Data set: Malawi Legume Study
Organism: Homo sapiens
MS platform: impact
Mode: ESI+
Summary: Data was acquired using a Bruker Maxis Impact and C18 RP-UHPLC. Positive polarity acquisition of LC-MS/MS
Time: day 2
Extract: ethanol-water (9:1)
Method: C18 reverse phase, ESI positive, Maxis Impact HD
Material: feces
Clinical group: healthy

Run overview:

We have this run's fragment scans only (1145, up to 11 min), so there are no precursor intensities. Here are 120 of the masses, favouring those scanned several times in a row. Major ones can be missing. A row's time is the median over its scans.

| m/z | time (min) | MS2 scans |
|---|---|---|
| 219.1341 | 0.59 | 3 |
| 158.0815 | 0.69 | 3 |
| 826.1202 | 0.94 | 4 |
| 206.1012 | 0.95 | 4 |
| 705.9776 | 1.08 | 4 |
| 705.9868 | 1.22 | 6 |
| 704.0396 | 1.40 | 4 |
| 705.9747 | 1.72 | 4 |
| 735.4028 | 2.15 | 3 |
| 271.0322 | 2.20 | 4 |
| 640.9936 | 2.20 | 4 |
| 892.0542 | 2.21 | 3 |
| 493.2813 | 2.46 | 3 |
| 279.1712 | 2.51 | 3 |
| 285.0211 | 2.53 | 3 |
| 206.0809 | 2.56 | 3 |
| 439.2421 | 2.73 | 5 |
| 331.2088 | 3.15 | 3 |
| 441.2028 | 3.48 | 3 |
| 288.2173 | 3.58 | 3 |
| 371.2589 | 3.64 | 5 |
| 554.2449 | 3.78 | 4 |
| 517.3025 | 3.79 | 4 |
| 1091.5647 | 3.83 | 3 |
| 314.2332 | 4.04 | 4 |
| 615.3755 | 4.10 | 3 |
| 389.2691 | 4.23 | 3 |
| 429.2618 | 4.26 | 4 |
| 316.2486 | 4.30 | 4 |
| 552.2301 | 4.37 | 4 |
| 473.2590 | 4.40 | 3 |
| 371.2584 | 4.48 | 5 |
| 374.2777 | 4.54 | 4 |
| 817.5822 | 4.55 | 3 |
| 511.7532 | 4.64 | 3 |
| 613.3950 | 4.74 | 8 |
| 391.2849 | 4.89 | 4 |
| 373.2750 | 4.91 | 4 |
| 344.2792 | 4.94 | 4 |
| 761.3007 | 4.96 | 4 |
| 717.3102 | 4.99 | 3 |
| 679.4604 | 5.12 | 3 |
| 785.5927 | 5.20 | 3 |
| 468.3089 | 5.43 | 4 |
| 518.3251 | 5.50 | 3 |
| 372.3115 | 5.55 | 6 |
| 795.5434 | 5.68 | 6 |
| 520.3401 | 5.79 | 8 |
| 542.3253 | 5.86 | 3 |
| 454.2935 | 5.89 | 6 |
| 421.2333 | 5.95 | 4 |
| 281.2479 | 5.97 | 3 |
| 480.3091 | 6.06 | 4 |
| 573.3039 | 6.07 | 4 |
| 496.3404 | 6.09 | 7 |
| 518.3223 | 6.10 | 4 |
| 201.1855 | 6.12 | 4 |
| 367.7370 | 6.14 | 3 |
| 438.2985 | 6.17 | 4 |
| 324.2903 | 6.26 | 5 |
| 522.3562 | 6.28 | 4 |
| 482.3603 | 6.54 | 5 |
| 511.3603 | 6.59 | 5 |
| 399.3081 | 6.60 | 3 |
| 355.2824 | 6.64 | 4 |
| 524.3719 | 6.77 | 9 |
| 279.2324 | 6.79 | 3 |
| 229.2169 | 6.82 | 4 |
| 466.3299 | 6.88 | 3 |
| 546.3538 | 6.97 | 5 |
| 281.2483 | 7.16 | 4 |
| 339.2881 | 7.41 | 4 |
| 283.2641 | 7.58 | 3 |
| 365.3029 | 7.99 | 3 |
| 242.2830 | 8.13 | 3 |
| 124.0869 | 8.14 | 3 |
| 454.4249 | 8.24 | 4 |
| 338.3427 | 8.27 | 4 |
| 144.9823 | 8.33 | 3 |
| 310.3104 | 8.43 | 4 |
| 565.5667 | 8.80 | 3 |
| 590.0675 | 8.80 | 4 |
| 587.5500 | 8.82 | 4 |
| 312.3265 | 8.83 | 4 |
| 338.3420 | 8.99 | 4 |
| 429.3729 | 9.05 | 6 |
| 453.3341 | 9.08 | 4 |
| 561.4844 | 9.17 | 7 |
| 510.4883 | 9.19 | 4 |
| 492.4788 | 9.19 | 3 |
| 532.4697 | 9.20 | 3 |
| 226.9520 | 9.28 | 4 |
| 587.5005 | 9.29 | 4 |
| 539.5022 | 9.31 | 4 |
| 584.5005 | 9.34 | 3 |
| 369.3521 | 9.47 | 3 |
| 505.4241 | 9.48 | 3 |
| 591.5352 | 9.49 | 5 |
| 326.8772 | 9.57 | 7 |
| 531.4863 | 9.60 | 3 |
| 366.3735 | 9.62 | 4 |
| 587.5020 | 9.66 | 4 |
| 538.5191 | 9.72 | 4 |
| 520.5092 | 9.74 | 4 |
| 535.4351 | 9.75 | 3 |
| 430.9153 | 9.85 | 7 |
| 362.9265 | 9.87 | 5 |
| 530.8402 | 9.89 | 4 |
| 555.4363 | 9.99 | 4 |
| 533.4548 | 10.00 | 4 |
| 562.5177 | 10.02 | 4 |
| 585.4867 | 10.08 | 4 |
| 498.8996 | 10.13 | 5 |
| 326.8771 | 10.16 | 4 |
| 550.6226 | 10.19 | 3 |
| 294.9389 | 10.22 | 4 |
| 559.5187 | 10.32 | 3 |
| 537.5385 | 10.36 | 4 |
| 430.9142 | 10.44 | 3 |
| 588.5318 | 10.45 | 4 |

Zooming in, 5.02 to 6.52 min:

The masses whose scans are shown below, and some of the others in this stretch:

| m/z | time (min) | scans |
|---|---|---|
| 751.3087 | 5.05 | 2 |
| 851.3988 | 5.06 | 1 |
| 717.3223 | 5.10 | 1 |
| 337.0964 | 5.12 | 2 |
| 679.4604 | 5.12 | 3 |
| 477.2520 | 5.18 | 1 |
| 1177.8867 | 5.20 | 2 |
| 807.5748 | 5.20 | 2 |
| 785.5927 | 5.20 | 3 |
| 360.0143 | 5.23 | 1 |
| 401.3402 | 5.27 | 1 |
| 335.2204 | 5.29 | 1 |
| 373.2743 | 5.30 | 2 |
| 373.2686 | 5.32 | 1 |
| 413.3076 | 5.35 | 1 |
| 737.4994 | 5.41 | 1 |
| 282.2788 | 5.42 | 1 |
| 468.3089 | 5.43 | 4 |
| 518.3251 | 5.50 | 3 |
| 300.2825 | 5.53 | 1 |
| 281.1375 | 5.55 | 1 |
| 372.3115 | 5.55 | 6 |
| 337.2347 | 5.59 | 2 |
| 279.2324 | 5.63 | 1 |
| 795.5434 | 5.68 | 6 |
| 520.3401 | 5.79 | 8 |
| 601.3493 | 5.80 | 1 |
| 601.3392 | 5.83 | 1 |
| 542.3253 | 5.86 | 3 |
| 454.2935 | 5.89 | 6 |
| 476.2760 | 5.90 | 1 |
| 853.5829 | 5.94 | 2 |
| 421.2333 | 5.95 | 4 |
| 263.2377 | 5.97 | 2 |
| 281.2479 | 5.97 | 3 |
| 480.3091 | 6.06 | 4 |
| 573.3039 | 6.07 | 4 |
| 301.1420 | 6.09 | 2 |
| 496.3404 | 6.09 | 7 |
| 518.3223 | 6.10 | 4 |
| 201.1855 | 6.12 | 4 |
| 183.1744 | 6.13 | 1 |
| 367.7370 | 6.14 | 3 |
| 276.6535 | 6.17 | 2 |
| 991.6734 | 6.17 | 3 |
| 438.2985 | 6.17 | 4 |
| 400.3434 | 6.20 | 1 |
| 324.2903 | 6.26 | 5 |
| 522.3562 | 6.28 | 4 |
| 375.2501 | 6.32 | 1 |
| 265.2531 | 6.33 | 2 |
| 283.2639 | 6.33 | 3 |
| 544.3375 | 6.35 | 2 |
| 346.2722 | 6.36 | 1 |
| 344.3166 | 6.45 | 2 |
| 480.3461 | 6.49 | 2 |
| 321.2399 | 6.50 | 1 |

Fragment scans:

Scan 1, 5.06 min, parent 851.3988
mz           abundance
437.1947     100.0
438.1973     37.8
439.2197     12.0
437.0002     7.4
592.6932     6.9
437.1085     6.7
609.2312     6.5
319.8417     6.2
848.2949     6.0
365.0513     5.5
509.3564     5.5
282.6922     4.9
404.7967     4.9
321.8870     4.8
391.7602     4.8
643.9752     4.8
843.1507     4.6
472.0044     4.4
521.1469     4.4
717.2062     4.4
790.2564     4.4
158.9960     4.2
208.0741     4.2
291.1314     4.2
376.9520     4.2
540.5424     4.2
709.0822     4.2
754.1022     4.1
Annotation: Best ion formula, uncertain: C48H60NaO12+. This scan alone may not settle the call. Confidence 0.77.
Peak formulas, by exact mass:
- 509.3564 C31H50NaO4+
- 437.1947 C26H29O6+
- 437.1085 C20H21O11+

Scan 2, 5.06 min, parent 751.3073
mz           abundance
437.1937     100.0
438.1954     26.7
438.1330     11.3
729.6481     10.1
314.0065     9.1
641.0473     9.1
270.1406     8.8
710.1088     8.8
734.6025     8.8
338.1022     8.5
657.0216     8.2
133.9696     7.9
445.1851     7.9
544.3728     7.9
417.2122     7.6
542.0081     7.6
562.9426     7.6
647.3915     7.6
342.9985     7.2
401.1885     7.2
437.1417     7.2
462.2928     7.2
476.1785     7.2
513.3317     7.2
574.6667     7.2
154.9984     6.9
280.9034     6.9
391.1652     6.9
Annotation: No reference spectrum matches. Tentative formulas, best first: C40H51N2O8S2+, score 0.11.

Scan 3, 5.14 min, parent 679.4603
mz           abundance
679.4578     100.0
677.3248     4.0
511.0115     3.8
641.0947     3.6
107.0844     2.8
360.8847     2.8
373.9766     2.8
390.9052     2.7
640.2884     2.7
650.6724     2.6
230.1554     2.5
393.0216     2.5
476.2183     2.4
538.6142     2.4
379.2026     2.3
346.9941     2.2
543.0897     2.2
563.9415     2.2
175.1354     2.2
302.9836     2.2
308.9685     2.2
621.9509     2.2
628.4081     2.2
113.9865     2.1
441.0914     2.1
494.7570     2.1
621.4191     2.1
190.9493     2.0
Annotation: Best ion formula, uncertain: C33H68NaO12+. This ion alone may not settle the call.

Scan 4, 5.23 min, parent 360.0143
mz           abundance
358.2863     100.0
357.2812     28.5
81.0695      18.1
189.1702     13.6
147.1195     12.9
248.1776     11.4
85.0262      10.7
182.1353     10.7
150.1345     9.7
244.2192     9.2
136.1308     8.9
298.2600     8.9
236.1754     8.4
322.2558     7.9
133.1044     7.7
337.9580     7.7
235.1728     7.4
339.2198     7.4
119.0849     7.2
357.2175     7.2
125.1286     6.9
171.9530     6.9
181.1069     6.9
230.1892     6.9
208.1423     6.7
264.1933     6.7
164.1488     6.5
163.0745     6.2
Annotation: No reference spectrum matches. No confident formula. Fragments with one fitting formula: 119.0849 C9H11+, 81.0695 C6H9+.

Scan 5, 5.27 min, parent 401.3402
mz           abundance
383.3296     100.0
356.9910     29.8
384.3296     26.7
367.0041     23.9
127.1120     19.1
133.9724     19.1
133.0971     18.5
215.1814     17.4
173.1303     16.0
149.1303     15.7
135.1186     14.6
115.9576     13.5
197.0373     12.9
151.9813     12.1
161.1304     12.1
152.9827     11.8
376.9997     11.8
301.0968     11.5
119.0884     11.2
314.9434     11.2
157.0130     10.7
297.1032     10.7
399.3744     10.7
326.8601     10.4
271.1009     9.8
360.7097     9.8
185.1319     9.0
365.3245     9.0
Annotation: Best ion formula, uncertain: C27H45O2+. Some main peaks are unassigned, so the spectrum may be mixed.

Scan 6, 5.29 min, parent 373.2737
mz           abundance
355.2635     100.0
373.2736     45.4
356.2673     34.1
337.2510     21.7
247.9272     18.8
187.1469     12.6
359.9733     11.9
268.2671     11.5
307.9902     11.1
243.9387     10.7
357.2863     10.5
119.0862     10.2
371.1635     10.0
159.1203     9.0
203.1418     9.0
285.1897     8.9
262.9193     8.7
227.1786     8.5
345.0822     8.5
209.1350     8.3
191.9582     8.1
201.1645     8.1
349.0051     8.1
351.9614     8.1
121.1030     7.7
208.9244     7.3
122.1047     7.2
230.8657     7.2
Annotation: Likely formula C24H36O3 ([M+H]+, ion C24H37O3+). Confidence 0.75. Class: Steroids and steroid derivatives.
Peak formulas, by exact mass:
- 373.2736 C24H37O3+ (precursor)
- 355.2635 C24H35O2+ (loss of H2O)
- 337.2510 C24H33O+ (loss of 2 H2O)
- 227.1786 C17H23+
- 203.1418 C14H19O+
- 187.1469 C14H19+

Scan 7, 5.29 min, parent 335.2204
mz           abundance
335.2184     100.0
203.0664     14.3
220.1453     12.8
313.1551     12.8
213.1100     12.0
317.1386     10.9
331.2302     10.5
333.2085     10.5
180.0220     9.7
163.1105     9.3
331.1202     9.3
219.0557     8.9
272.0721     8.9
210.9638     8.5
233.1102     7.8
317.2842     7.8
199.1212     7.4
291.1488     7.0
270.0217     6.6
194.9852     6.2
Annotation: Best ion formula, uncertain: C18H32NaO4+. This scan alone may not settle the call.

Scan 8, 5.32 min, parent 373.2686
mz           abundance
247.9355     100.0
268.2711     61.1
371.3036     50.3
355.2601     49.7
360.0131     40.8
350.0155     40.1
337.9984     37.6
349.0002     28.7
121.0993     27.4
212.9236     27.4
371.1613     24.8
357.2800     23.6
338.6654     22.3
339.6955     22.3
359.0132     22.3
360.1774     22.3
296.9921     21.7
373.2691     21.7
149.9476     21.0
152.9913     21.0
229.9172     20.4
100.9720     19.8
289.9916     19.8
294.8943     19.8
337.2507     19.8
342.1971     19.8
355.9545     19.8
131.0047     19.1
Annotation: Best ion formula, uncertain: C19H37N2O5+. This scan alone may not settle the call. Some main peaks are unassigned, so the spectrum may be mixed.

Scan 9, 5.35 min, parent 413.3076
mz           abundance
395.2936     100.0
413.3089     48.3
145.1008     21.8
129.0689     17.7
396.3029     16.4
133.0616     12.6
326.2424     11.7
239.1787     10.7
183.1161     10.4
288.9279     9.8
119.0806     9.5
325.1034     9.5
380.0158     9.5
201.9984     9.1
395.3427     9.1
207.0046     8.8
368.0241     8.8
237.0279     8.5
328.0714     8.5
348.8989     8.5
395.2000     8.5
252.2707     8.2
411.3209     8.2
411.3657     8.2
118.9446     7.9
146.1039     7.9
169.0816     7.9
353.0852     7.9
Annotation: Composition C27H41O3+; not identified further. This scan alone may not settle the call. Confidence 0.93.
Chance of each structure for C27H40O3 [M+H]+:
- 0.20 Calcipotriol, C=C1C(=CC=C2CCCC3(C)C2CCC3C(C)C=CC(O)C2CC2)CC(O)CC1O
- 0.04 CC(CO)CC1=C2CC3C4CC=C5CC(O)CCC5(C)C4CCC3(C)C2C(C)C1=O
- 0.76 other
Peak formulas, by exact mass:
- 396.3029 C27H40O2+•
- 395.2936 C27H39O2+ (loss of H2O)
- 239.1787 C18H23+
- 183.1161 C14H15+
- 145.1008 C11H13+
- 129.0689 C10H9+

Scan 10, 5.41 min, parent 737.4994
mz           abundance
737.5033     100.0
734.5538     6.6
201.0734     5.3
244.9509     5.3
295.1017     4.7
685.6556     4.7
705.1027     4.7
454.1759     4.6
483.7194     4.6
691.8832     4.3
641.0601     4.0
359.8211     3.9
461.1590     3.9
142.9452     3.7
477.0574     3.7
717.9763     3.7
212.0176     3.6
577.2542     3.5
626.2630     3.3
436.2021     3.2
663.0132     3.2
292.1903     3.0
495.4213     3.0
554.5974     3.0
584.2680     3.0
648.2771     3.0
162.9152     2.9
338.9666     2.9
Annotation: Best ion formula, uncertain: C36H74NaO13+. This ion alone may not settle the call.

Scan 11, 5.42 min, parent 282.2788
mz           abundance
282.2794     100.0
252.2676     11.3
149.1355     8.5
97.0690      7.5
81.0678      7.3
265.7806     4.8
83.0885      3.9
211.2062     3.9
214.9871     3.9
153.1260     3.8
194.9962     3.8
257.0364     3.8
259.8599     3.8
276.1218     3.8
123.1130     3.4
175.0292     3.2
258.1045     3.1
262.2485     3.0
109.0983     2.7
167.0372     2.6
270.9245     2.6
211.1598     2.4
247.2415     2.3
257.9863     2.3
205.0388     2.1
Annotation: Best ion formula, uncertain: C18H36NO+.

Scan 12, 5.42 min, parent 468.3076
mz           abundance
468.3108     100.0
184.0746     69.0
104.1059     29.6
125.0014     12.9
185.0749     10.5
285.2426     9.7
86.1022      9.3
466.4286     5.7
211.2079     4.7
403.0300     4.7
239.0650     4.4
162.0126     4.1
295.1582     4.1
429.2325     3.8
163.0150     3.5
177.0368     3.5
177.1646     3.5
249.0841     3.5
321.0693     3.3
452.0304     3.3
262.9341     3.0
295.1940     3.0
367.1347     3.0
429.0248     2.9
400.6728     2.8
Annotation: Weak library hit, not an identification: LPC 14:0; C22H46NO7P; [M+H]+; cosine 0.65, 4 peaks. No confident formula. Fragments with one fitting formula: 104.1059 C5H14NO+.

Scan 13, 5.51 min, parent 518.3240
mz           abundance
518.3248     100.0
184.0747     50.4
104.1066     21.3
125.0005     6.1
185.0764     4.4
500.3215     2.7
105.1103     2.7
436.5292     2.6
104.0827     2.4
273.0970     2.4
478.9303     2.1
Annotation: Tentatively the lipid LPC 18:3 (C26H48NO7P, [M+H]+). Confidence 0.60.
Peak formulas, by exact mass:
- 518.3248 C26H49NO7P+ (precursor)
- 184.0747 C12H10NO+
- 104.1066 C5H14NO+

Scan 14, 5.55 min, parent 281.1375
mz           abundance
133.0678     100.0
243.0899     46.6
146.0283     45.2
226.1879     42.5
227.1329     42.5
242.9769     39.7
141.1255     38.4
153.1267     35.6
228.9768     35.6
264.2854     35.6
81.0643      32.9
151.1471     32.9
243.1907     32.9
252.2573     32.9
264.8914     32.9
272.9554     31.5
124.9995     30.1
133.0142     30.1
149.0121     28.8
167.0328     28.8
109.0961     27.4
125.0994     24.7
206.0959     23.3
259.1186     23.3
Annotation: Best ion formula, uncertain: C15H21O5+. This scan alone may not settle the call. Some main peaks are unassigned, so the spectrum may be mixed.

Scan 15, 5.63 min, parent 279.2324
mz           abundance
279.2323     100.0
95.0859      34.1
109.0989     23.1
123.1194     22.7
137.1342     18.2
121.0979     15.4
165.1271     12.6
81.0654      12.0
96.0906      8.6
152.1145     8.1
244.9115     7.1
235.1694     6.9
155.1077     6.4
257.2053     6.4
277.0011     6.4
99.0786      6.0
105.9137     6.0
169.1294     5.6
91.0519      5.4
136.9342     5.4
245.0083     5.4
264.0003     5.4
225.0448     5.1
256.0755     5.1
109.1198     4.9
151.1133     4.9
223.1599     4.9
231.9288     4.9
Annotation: Composition C18H31O2+; not identified further.

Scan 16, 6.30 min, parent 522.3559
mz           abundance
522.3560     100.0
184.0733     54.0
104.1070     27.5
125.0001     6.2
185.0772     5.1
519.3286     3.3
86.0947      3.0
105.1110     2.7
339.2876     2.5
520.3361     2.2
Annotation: Lipid: LPC 18:1 (C26H52NO7P, [M+H]+). Double-bond position and branching are not determined.
Peak formulas, by exact mass:
- 522.3560 C26H53NO7P+ (precursor)
- 339.2876 C21H39O3+
- 184.0733 C5H15NO4P+
- 125.0001 C2H6O4P+
- 104.1070 C5H14NO+

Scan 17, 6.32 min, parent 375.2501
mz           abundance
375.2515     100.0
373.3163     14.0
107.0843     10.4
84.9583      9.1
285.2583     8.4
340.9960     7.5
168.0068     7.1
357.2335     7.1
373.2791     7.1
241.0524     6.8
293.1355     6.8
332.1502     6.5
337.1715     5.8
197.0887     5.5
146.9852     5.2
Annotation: Composition C21H36NaO4+; not identified further. This ion alone may not settle the call.

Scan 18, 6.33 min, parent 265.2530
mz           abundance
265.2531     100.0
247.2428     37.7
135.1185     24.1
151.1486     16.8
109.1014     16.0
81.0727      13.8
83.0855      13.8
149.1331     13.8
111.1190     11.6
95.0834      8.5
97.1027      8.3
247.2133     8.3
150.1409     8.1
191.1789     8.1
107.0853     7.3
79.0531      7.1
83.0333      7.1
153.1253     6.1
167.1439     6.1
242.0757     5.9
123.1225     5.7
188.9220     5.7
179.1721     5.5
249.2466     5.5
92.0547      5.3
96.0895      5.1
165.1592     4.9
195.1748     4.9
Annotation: Composition C18H33O+; not identified further.

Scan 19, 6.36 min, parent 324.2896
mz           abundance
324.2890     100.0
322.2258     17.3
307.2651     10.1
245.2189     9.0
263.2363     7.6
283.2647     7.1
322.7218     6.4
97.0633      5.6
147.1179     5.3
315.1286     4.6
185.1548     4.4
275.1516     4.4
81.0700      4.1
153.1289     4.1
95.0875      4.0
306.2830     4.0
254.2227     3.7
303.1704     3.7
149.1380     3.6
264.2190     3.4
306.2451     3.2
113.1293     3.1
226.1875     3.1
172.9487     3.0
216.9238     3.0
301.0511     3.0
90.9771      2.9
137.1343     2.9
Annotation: Best ion formula, uncertain: C20H38NO2+.

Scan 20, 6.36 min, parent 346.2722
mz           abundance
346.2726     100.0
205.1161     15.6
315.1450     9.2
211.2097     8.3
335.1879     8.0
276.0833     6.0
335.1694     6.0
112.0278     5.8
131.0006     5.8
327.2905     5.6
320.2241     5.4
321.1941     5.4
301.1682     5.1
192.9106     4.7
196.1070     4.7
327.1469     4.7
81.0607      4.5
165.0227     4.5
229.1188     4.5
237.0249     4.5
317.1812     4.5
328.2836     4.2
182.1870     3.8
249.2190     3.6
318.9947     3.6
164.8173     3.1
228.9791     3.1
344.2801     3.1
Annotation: Best ion formula, uncertain: C22H36NO2+. This scan alone may not settle the call.

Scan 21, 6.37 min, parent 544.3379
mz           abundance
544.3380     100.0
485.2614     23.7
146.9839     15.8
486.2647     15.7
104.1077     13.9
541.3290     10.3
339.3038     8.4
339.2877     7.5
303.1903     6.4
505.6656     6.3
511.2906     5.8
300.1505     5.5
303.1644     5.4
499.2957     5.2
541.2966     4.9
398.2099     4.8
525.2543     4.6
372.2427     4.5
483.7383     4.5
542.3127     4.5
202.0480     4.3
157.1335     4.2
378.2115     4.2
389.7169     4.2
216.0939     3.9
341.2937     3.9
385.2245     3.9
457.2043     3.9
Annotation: Elutes with scan 16, and the two masses fit one molecule, C26H52NO7P, as [M+H]+ there and [M+Na]+ here. That would make the ion C26H52NNaO7P+.

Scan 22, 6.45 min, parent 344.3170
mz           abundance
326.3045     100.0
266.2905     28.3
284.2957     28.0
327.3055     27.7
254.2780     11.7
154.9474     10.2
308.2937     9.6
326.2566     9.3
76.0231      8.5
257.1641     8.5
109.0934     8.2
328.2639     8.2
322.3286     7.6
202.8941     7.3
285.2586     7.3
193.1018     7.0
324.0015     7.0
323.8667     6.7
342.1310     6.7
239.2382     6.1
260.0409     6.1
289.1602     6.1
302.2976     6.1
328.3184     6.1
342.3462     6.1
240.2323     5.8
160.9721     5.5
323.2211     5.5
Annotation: Probably Cer 20:0;O2, C20H41NO3, as [M+H]+.

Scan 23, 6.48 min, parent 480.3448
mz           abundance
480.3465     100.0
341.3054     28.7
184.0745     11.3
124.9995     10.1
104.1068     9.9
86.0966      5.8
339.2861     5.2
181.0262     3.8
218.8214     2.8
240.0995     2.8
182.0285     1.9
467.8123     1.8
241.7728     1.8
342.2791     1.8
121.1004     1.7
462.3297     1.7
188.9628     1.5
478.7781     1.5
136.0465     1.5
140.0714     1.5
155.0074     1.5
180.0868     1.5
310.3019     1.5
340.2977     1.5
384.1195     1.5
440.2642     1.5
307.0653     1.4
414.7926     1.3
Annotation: Likely formula C24H50NO6P ([M+H]+, ion C24H51NO6P+). Confidence 0.89. Class: Glycerophospholipids.
Peak formulas, by exact mass:
- 480.3465 C24H51NO6P+ (precursor)
- 342.2791 C23H36NO+
- 341.3054 C21H41O3+
- 240.0995 C8H19NO5P+
- 181.0262 C5H10O5P+
- 124.9995 C2H6O4P+
- 121.1004 C9H13+
- 104.1068 C5H14NO+
- 86.0966 C5H12N+

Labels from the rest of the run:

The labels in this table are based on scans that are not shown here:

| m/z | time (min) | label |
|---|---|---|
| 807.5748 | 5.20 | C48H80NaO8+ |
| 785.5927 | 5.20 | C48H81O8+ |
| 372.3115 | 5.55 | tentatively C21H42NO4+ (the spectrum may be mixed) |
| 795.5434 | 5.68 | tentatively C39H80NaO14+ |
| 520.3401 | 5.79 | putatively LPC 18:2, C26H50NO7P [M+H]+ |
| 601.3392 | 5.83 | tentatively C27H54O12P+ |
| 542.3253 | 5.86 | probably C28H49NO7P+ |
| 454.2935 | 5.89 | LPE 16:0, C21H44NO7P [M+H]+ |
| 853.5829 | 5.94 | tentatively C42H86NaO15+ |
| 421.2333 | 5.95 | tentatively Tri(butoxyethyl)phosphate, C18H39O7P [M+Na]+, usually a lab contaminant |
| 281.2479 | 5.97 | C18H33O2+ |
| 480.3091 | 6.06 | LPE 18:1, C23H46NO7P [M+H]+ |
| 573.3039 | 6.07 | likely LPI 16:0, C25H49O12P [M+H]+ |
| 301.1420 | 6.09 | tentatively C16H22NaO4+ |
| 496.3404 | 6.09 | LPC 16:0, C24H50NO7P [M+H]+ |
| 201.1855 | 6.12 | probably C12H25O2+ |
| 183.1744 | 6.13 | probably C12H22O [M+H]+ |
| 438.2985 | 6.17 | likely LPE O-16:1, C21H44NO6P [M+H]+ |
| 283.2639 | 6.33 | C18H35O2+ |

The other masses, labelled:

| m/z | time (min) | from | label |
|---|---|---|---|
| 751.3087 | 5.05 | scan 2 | unknown |
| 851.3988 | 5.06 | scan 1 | tentatively C48H60NaO12+ |
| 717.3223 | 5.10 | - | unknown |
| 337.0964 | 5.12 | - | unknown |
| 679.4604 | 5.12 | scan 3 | tentatively C33H68NaO12+ |
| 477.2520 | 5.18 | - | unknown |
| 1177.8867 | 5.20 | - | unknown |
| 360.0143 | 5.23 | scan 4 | unknown |
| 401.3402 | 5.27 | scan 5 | tentatively C27H45O2+ (the spectrum may be mixed) |
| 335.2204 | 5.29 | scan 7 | tentatively C18H32NaO4+ |
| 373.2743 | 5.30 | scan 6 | probably C24H36O3 [M+H]+ |
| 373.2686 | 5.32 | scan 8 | tentatively C19H37N2O5+ (the spectrum may be mixed) |
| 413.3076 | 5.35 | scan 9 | probably C27H41O3+ |
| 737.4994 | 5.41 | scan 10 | tentatively C36H74NaO13+ |
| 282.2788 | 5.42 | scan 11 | tentatively C18H36NO+ |
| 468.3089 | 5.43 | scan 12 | unknown |
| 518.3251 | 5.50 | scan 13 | tentatively LPC 18:3, C26H48NO7P [M+H]+ |
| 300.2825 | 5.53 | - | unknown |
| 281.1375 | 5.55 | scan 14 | tentatively C15H21O5+ (the spectrum may be mixed) |
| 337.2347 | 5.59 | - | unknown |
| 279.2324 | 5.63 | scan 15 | probably C18H31O2+ |
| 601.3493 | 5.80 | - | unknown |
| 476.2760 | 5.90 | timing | probably [M+Na]+ of the molecule that gives 454.2935 (LPE 16:0) |
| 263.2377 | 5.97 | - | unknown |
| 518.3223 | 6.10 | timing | probably [M+Na]+ of the molecule that gives 496.3404 (LPC 16:0) |
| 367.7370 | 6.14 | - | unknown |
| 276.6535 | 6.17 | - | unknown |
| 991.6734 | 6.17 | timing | probably [2M+H]+ of the molecule that gives 496.3404 (LPC 16:0) |
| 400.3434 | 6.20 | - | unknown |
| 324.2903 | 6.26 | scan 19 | tentatively C20H38NO2+ |
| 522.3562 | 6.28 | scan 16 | LPC 18:1, C26H52NO7P [M+H]+ |
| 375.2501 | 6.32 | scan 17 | probably C21H36NaO4+ |
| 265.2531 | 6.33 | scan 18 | probably C18H33O+ |
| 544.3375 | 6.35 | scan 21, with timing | probably [M+Na]+ of the molecule that gives 522.3562 (LPC 18:1) |
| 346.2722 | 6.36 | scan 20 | tentatively C22H36NO2+ |
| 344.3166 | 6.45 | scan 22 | likely Cer 20:0;O2, C20H41NO3 [M+H]+ |
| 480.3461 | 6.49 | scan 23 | probably C24H50NO6P [M+H]+ |
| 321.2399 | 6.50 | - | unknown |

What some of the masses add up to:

- At 5.89 min, 2 masses probably come from one molecule, LPE 16:0 (C21H44NO7P): 454.2935 [M+H]+ and 476.2760 [M+Na]+.
- At 6.09 min, 3 masses probably come from one molecule, LPC 16:0 (C24H50NO7P): 496.3404 [M+H]+, 518.3223 [M+Na]+ and 991.6734 [2M+H]+.
- At 6.28 min, 2 masses probably come from one molecule, LPC 18:1 (C26H52NO7P): 522.3562 [M+H]+ and 544.3375 [M+Na]+.